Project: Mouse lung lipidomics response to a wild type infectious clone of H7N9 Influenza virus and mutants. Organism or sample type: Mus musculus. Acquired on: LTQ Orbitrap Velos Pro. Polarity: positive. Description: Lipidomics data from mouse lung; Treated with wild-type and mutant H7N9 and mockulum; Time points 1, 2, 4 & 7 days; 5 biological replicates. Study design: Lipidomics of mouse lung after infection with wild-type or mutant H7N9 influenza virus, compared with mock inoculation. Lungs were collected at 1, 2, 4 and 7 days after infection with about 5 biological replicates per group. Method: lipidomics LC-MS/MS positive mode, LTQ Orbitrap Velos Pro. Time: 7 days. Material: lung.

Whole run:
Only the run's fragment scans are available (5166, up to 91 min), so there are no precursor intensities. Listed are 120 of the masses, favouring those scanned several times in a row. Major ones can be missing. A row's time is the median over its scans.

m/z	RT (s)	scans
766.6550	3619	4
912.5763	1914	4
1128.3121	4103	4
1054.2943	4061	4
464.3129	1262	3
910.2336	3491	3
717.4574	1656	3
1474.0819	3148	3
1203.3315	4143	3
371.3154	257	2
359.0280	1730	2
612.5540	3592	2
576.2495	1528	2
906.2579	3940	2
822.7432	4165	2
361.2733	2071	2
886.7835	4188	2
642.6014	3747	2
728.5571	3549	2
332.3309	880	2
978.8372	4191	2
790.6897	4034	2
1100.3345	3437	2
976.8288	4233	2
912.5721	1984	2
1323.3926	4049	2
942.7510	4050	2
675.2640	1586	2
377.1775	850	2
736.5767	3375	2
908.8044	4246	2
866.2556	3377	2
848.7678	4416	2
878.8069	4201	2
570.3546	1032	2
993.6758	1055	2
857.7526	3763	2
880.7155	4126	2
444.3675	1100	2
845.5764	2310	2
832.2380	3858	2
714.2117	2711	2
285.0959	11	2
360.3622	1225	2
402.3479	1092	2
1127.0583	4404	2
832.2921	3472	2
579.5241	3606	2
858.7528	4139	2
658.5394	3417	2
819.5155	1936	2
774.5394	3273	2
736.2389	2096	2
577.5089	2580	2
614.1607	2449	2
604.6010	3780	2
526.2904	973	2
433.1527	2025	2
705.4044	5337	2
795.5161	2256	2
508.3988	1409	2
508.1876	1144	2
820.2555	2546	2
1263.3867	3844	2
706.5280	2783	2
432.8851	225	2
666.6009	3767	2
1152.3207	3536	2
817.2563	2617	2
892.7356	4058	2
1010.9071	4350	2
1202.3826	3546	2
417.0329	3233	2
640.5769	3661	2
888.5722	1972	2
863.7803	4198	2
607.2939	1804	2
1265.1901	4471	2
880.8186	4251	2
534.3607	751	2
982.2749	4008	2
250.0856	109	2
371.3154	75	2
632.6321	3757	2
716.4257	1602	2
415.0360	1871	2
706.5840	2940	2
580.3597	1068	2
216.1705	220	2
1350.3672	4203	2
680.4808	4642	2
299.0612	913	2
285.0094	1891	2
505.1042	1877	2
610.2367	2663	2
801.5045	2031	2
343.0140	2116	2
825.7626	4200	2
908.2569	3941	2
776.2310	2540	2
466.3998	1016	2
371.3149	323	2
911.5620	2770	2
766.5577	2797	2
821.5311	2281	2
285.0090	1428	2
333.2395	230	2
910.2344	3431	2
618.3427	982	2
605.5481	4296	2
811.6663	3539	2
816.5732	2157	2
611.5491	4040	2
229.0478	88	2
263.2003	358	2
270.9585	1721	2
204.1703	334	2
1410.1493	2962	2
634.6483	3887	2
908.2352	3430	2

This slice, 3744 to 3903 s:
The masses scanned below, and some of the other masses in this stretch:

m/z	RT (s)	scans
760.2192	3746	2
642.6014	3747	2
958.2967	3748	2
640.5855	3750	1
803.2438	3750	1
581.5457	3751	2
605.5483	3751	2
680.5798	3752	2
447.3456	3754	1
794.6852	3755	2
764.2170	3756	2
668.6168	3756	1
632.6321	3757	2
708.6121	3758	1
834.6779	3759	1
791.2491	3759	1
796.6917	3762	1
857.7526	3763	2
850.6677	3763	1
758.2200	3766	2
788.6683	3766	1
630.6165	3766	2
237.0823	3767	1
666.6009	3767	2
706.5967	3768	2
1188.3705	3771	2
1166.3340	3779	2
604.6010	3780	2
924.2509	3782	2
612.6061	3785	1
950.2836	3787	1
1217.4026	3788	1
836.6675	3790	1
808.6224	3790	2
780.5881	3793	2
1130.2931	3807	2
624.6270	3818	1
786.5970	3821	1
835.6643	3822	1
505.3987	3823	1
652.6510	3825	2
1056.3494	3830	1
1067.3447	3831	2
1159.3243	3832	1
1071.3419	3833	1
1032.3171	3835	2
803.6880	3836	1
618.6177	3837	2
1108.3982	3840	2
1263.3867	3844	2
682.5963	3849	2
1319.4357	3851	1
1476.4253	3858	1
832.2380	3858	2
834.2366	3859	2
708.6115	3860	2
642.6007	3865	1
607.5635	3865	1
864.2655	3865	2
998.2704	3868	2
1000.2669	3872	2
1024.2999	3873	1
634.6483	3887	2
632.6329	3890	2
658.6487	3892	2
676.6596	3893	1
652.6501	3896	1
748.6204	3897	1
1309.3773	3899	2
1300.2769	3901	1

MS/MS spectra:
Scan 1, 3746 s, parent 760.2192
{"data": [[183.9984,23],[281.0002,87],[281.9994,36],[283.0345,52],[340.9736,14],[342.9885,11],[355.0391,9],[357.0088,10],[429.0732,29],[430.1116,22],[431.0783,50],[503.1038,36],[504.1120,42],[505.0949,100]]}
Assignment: Reads as siloxane background ion. A better scan would help confirm this. (p = 0.93)

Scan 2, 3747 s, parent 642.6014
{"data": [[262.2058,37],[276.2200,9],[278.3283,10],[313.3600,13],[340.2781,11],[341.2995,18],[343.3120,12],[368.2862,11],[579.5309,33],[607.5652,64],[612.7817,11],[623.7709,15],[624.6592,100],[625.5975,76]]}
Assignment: Best ion formula, uncertain: C39H80NO5+.

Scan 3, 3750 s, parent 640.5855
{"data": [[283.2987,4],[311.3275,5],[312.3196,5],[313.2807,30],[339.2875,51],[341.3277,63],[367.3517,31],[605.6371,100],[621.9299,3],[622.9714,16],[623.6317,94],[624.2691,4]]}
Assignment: Best ion formula, uncertain: C39H78NO5+. Much of the strong signal is not assigned to this ion.

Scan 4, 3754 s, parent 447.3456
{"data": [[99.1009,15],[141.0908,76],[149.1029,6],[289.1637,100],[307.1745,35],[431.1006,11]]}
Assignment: Ion C28H47O4+, likely [M+H]+ of C28H46O4; structure open. Much of the strong signal is not assigned to this ion.

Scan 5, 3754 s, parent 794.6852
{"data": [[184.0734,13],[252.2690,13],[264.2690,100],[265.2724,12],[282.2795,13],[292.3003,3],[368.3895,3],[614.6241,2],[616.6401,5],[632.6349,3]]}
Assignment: Ion C48H92NO7+, likely [M+H-H2O]+ of C48H93NO8; structure open. (p = 0.99).
Annotated peaks: 252.2690 C17H34N+; 264.2690 C18H34N+; 282.2795 C18H36NO+; 616.6401 C42H82NO+

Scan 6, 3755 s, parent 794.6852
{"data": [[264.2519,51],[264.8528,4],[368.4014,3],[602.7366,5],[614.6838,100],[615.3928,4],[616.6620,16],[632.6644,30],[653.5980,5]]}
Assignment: Composition C48H92NO7+; not identified further. A better scan would help confirm this.

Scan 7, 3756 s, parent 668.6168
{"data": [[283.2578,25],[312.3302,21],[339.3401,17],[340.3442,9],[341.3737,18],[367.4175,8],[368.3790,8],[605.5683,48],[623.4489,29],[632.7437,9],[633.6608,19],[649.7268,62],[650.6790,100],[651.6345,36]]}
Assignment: Best ion formula, uncertain: C41H82NO5+. Much of the strong signal is not assigned to this ion.

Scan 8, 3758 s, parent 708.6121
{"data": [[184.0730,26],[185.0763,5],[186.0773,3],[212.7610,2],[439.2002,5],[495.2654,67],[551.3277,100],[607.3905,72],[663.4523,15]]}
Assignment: Best ion formula, uncertain: C43H82NO6+. This spectrum alone may not be enough to confirm it. Much of the strong signal is not assigned to this ion.

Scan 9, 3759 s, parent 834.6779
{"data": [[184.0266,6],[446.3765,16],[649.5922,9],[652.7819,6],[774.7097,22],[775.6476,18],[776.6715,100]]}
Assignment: Probably HexCer 42:1;O2, C48H93NO8, as [M+Na]+. This ion alone may not settle the call. (p = 0.72).
Annotated peaks: 649.5922 C45H77O2+; 775.6476 C48H87O7+; 776.6715 C46H91NNaO6+

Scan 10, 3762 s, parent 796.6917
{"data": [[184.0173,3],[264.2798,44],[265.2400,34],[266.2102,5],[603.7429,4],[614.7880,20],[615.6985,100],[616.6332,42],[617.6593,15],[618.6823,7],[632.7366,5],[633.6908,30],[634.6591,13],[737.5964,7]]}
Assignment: Best ion formula, uncertain: C48H92NO7+. The selected precursor is its M+2 isotope peak.

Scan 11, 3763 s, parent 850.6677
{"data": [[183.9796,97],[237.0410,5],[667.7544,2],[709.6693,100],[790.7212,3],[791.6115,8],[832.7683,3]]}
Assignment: Best ion formula, uncertain: C50H93NO7P+.

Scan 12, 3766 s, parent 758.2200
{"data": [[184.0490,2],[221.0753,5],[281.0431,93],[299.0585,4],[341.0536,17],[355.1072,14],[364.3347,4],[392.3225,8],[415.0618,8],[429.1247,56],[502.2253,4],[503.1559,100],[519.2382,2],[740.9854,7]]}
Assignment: Reads as siloxane background ion. A better scan would help confirm this. (p = 0.93)

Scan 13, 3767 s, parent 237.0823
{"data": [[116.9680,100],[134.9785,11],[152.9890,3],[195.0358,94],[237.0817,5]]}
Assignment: Reads as inorganic or metal-containing ion. (p = 0.93)

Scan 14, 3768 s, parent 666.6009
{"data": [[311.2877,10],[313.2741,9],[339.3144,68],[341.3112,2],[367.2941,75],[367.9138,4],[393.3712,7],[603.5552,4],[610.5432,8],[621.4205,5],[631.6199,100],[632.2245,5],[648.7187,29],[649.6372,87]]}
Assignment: Best ion formula, uncertain: C41H80NO5+. Much of the strong signal is not assigned to this ion.

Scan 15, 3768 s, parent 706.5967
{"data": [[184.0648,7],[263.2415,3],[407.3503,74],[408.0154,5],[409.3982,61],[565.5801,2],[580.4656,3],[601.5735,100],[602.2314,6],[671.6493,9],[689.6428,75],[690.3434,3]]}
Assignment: Best ion formula, uncertain: C43H80NO6+. A better scan would help confirm this. (p = 0.69).
Annotated peaks: 407.3503 C26H47O3+; 601.5735 C37H77O5+

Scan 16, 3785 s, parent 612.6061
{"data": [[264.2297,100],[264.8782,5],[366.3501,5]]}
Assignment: Best ion formula, uncertain: C42H78NO+. This ion alone may not settle the call.

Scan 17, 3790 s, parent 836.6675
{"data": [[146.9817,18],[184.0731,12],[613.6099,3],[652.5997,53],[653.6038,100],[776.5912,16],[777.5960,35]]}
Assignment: Best ion formula, uncertain: C47H93N2NaO6P+. The selected precursor is its M+1 isotope peak. (p = 0.51)

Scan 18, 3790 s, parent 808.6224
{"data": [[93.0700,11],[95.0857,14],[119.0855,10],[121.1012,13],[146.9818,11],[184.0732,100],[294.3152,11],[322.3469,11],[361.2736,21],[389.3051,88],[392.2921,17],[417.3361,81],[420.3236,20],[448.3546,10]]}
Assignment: Small ions: 121.1012 C9H13+, 119.0855 C9H11+, 95.0857 C7H11+, 93.0700 C7H9+.

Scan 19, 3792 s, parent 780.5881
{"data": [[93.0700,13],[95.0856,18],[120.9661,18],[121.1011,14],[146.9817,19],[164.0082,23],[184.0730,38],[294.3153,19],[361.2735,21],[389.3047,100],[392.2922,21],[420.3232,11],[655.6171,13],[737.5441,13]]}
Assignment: Composition C45H83NO7P+; not identified further. (p = 1.00).
Annotated peaks: 93.0700 C7H9+; 95.0856 C7H11+; 121.1011 C9H13+; 184.0730 C5H15NO4P+; 294.3153 C20H40N+; 361.2735 C23H37O3+; 389.3047 C25H41O3+; 392.2922 C20H43NO4P+; 420.3232 C22H47NO4P+

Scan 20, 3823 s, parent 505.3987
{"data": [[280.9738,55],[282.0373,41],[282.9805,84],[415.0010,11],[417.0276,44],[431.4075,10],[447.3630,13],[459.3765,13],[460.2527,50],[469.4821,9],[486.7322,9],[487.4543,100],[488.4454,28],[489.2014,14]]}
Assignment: Reads as siloxane background ion. A better scan would help confirm this. (p = 0.93)

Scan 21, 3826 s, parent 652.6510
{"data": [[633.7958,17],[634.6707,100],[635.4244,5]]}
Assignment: Reads as inorganic or metal-containing ion. (p = 0.65)

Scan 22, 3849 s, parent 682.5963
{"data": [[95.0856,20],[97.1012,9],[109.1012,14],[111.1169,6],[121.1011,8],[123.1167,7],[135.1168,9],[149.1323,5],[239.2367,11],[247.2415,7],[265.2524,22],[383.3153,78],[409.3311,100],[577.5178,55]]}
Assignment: Ion C41H80NO6+, likely [M+NH4]+ of C41H76O6; structure open. (p = 1.00).
Annotated peaks: 95.0856 C7H11+; 97.1012 C7H13+; 109.1012 C8H13+; 111.1169 C8H15+; 121.1011 C9H13+; 123.1167 C9H15+; 135.1168 C10H15+; 149.1323 C11H17+; 239.2367 C16H31O+; 247.2415 C18H31+; 265.2524 C18H33O+; 383.3153 C23H43O4+; 409.3311 C25H45O4+; 577.5178 C37H69O4+

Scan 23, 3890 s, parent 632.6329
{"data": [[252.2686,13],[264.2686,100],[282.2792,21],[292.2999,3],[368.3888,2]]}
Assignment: Cer 18:1;O2/24:0, C42H83NO3, [M+H-H2O]+; ceramide by its class-specific fragments. Double-bond positions are not determined.
Annotated peaks: 252.2686 C17H34N+; 264.2686 C18H34N+; 282.2792 C18H36NO+

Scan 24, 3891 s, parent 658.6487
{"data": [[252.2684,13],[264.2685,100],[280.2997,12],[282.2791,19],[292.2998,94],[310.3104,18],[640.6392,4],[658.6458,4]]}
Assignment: Fragments are those of a ceramide. Mass fits Cer 44:2;O2, C44H85NO3, as [M+H-H2O]+. Sum composition; the individual chains are not resolved.
Annotated peaks: 252.2684 C17H34N+; 264.2685 C18H34N+; 280.2997 C19H38N+; 282.2791 C18H36NO+; 292.2998 C20H38N+; 310.3104 C20H40NO+; 658.6458 C44H84NO2+ (precursor)

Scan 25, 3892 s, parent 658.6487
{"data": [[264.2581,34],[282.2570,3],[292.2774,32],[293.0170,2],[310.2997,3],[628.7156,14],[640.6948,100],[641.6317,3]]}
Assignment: Composition C44H84NO2+; not identified further. A better scan would help confirm this. Much of the strong signal is not assigned to this ion.

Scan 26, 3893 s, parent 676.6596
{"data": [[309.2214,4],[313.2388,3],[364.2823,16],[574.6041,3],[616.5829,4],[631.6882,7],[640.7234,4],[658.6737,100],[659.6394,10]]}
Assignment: Best ion formula, uncertain: C44H86NO3+. This ion alone may not settle the call.

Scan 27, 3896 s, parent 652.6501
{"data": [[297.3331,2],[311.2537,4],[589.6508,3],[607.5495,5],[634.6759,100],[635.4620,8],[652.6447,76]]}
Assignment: Best ion formula, uncertain: C42H84NO3+. The selected precursor is its M+2 isotope peak.

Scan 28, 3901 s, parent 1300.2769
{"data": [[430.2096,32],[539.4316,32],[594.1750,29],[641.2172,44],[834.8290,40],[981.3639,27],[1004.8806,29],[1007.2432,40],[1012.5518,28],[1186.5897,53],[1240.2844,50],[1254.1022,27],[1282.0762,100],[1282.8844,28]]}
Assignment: Best ion formula, uncertain: C84H167N2O6+. This ion alone may not settle the call.

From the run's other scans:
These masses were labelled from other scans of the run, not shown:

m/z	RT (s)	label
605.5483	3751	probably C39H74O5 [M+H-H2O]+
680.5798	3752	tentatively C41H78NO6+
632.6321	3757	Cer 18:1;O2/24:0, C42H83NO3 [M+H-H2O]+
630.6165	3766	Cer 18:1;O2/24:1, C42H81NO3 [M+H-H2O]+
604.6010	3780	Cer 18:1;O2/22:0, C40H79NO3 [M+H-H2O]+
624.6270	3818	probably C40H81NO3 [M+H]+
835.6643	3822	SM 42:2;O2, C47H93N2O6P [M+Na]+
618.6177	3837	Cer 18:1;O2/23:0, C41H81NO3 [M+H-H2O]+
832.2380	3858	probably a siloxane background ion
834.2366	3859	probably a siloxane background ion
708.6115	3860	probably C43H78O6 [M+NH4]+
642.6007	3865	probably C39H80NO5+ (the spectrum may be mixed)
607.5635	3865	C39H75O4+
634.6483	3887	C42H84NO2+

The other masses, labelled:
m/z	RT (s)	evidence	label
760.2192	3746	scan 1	probably a siloxane background ion
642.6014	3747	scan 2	tentatively C39H80NO5+
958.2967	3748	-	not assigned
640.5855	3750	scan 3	tentatively C39H78NO5+ (the spectrum may be mixed)
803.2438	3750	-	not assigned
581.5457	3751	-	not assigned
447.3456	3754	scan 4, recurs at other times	probably C28H46O4 [M+H]+ (the spectrum may be mixed) (perhaps background, or a peak's tail)
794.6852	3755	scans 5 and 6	probably C48H93NO8 [M+H-H2O]+
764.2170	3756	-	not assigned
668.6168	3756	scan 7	tentatively C41H82NO5+ (the spectrum may be mixed)
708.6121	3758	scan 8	tentatively C43H82NO6+ (the spectrum may be mixed)
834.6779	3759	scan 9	likely HexCer 42:1;O2, C48H93NO8 [M+Na]+
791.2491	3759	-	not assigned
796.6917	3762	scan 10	perhaps an isotope peak of C48H92NO7+
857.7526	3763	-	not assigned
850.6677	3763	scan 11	tentatively C50H93NO7P+
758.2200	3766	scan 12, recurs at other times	probably a siloxane background ion (perhaps background, or a peak's tail)
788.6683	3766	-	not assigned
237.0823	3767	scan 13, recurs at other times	probably an inorganic or metal-containing ion (perhaps background, or a peak's tail)
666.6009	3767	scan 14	tentatively C41H80NO5+ (the spectrum may be mixed)
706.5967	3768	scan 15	tentatively C43H80NO6+
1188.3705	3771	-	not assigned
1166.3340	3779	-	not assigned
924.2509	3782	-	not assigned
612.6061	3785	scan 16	tentatively C42H78NO+
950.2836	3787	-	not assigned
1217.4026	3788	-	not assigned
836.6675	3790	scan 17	perhaps an isotope peak of C47H93N2NaO6P+
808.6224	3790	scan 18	not assigned
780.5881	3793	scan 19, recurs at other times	C45H83NO7P+ (perhaps background, or a peak's tail)
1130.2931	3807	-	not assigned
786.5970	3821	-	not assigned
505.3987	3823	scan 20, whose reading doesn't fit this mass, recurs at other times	not assigned (perhaps background, or a peak's tail)
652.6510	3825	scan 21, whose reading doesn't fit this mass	not assigned
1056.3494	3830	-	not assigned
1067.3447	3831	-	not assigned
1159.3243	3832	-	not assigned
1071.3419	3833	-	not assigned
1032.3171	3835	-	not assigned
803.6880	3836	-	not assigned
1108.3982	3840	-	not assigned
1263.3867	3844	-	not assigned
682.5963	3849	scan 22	probably C41H76O6 [M+NH4]+
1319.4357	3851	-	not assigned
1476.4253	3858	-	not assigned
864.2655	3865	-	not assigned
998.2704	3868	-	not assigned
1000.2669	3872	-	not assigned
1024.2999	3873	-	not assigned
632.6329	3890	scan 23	Cer 18:1;O2/24:0, C42H83NO3 [M+H-H2O]+
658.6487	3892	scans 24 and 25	Cer 44:2;O2, C44H85NO3 [M+H-H2O]+
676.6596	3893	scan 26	tentatively C44H86NO3+
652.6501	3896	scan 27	perhaps an isotope peak of C42H84NO3+
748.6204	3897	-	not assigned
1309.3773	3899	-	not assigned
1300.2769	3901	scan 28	tentatively C84H167N2O6+